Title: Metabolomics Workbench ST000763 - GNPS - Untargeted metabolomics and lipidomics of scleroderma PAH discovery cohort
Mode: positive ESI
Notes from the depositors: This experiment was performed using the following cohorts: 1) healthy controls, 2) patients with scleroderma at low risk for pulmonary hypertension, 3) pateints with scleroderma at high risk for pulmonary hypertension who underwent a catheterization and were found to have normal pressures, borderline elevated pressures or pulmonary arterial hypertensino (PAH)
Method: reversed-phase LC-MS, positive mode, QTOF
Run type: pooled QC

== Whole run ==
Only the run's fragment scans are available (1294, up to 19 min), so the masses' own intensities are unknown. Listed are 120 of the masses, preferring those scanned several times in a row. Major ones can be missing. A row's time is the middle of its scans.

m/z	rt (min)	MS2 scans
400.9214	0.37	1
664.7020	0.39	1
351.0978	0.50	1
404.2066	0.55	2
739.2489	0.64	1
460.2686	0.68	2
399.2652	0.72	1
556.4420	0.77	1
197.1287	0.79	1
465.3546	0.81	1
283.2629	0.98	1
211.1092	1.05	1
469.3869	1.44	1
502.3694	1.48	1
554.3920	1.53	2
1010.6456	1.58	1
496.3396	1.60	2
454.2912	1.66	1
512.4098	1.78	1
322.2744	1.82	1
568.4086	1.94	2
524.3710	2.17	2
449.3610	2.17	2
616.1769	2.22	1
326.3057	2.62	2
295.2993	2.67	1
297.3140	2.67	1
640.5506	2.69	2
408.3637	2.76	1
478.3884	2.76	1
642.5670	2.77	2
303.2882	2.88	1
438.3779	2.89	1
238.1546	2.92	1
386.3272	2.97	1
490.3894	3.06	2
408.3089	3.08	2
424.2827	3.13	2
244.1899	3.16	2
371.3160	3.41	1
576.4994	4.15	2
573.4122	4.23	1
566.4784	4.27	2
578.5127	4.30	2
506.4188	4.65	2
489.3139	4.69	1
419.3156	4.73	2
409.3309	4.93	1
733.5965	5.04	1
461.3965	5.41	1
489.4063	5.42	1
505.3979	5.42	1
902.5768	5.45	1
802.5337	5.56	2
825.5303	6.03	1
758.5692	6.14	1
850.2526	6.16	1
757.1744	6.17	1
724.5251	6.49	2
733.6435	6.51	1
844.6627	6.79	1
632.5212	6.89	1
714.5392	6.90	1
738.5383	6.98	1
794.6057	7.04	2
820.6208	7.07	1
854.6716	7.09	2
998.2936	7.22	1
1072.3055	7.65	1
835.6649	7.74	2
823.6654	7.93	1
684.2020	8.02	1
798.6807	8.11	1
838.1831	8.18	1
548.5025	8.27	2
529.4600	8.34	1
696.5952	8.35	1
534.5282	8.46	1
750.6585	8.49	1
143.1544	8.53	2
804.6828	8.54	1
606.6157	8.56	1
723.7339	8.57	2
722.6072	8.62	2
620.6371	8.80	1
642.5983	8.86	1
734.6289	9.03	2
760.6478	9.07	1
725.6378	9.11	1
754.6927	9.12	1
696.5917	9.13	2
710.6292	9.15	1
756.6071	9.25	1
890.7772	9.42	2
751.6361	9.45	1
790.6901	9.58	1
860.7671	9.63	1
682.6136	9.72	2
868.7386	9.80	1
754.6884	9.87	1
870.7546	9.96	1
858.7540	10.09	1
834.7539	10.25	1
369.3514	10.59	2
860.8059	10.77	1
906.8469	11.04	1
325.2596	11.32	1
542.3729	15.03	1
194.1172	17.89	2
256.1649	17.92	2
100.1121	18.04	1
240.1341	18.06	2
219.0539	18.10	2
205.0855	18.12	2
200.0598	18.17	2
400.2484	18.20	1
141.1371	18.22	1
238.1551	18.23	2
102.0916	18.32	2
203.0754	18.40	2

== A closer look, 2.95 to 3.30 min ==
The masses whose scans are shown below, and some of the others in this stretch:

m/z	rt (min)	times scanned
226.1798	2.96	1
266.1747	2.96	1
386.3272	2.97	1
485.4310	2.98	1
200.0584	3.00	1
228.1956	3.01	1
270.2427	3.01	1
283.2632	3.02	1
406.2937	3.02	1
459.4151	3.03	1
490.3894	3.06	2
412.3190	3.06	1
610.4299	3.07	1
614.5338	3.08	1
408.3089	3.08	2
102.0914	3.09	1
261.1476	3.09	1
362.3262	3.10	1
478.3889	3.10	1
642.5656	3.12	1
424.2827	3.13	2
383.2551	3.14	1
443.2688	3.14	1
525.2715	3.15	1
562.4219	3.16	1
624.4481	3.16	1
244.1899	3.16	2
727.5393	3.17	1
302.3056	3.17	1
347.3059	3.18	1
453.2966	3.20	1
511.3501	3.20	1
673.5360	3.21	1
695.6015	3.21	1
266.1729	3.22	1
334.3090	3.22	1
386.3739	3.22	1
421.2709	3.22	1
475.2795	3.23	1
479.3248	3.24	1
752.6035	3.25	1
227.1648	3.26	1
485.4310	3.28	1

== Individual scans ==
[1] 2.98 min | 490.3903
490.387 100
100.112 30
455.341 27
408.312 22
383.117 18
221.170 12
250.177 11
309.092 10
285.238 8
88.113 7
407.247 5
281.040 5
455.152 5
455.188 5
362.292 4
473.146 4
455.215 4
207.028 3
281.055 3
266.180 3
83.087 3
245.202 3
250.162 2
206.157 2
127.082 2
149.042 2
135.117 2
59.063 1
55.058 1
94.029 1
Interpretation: Low-mass fragments fit 135.117 C10H15+, 100.112 C6H14N+, 88.113 C5H14N+, 83.087 C6H11+. Ranked ion formulas (unconfirmed): C30H52NO4+, score 0.24.

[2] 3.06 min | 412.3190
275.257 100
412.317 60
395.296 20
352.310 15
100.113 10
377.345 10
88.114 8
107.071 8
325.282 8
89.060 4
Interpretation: Low-mass fragments fit 107.071 C4H11O3+, 100.113 C6H14N+. Ranked ion formulas (unconfirmed): C22H42N3O4+, score 0.27.

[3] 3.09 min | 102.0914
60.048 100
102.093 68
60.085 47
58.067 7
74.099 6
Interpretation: Tentative composition C5H12NO+.

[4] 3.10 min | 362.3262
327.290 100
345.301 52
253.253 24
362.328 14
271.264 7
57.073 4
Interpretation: Likely the lipid MG 17:0 (C20H40O4, [M+NH4]+).
Peak assignments: 362.328: C20H44NO4+ (precursor); 345.301: C20H41O4+; 327.290: C20H39O3+; 271.264: C17H35O2+; 253.253: C17H33O+

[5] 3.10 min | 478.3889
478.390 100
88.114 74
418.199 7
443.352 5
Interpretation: Ion formula C29H52NO4+; adduct and structure open. This scan alone may not settle the call.

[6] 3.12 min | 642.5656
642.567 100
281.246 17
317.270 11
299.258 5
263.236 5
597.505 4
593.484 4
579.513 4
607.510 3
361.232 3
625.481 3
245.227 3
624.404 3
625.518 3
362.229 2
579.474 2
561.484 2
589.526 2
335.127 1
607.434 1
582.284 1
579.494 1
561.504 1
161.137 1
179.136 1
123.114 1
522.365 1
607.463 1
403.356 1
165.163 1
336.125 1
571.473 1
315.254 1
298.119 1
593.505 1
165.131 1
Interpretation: Tentative composition C38H76NO6+.

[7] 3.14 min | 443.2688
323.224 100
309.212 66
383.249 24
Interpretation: Precursor loses C2H4O2 to 383.249. Ranked ion formulas (unconfirmed): C21H39N4O4S+, score 0.09.

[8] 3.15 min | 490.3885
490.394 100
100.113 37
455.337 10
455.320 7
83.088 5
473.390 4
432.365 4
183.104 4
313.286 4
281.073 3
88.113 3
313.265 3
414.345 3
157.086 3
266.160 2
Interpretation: Likely formula C30H51NO4 ([M+H]+, ion C30H52NO4+). Likely class: Steroids and steroid derivatives. This scan alone may not settle the call.
Peak assignments: 490.394: C30H52NO4+ (precursor); 473.390: C30H51NO3+•; 157.086: C8H13O3+; 100.113: C6H14N+; 88.113: C5H14N+

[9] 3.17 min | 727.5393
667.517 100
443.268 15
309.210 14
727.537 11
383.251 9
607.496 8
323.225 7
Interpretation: Ranked ion formulas (unconfirmed): C40H76N2O7P+, score 0.13.

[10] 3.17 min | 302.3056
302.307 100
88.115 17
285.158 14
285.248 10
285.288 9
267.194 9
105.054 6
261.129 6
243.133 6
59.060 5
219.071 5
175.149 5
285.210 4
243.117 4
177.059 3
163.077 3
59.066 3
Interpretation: Tentative composition C18H40NO2+. This scan alone may not settle the call.

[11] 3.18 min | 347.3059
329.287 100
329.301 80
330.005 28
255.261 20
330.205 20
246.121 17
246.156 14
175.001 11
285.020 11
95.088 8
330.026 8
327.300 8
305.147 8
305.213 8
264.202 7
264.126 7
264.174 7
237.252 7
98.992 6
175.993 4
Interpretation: Tentative composition C20H44O2P+. This scan alone may not settle the call.

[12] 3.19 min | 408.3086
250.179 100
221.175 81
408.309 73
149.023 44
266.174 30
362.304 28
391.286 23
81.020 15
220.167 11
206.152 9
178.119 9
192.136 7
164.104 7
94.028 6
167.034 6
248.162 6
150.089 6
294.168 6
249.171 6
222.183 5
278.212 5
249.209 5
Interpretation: Precursor loses NH3 to 391.286, CH2O2 to 362.304. Ranked ion formulas (unconfirmed): C22H43NNaO4+, score 0.11.

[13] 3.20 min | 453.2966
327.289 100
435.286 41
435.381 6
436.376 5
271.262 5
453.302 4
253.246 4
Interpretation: Tentative composition C22H46O7P+. This scan alone may not settle the call.
Peak assignments: 453.302: C22H46O7P+ (precursor); 327.289: C20H39O3+

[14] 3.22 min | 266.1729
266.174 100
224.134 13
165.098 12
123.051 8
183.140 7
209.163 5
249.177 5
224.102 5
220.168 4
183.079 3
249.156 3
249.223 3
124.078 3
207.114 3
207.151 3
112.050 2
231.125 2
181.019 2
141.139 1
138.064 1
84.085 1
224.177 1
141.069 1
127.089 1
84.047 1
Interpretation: Ion formula C13H25NNaO3+; adduct and structure open. This ion alone may not settle the call.

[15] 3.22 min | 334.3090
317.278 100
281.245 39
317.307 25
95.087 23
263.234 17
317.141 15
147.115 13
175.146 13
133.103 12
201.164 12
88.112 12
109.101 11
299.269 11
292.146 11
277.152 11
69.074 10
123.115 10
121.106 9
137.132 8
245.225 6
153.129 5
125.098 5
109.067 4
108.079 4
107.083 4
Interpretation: Low-mass fragments fit 137.132 C10H17+, 109.101 C8H13+, 88.112 C5H14N+.

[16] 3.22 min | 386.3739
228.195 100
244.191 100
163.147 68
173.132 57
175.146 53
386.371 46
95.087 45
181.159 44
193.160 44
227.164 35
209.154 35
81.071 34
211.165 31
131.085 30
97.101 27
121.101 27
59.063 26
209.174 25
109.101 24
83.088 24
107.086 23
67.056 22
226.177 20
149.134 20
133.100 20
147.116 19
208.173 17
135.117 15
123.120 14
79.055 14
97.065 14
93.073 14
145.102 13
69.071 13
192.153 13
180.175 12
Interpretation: Low-mass fragments fit 173.132 C13H17+, 149.134 C11H17+, 145.102 C11H13+, 135.117 C10H15+, 121.101 C9H13+, 109.101 C8H13+, 107.086 C8H11+, 97.101 C7H13+, 95.087 C7H11+, 81.071 C6H9+, 79.055 C6H7+, 69.071 C5H9+.

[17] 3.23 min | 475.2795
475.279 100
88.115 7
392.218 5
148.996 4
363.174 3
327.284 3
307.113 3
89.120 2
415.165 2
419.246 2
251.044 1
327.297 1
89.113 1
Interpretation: Tentative composition C22H45NaO7P+. This ion alone may not settle the call.

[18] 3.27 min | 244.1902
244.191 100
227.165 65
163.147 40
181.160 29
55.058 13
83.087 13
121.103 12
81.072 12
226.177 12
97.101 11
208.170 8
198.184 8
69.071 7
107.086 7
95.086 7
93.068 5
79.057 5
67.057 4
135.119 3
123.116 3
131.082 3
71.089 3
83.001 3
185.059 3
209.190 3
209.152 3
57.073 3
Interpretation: Tentative composition C13H26NO3+. This scan alone may not settle the call.
Peak assignments: 244.191: C13H26NO3+ (precursor); 227.165: C13H23O3+; 208.170: C13H22NO+; 181.160: C12H21O+; 107.086: C8H11+; 97.101: C7H13+; 95.086: C7H11+; 69.071: C5H9+

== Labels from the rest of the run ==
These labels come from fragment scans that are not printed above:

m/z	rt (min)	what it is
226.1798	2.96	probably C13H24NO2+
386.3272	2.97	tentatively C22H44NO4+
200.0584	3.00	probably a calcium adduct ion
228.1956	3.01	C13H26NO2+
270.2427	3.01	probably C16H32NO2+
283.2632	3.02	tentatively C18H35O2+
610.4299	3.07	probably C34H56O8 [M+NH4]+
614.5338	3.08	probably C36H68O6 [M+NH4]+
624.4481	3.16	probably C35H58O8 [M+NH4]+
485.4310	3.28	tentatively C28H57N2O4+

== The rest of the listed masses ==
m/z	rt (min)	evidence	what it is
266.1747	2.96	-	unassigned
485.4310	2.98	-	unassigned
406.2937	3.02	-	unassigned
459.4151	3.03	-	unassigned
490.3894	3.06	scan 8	probably C30H51NO4 [M+H]+
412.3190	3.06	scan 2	unassigned
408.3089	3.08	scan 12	unassigned
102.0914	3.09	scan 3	tentatively C5H12NO+
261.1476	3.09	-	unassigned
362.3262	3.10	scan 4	likely MG 17:0, C20H40O4 [M+NH4]+
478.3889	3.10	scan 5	probably C29H52NO4+
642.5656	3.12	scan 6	tentatively C38H76NO6+
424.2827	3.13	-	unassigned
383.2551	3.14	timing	probably [M+K]+ of the molecule that gives 362.3262 (likely MG 17:0)
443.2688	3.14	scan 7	unassigned
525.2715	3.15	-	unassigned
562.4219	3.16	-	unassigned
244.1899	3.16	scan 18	tentatively C13H26NO3+
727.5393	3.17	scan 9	unassigned
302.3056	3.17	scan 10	tentatively C18H40NO2+
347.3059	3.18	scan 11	tentatively C20H44O2P+
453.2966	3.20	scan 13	tentatively C22H46O7P+
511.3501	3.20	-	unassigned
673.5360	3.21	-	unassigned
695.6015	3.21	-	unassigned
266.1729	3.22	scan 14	probably C13H25NNaO3+
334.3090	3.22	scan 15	unassigned
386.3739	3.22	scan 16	unassigned
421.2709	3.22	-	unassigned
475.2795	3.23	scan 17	tentatively C22H45NaO7P+
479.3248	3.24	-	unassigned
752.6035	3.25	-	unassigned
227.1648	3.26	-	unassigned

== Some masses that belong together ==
- At 3.10 min, 2 masses probably come from one molecule, likely MG 17:0 (C20H40O4): 362.3262 [M+NH4]+ and 383.2551 [M+K]+.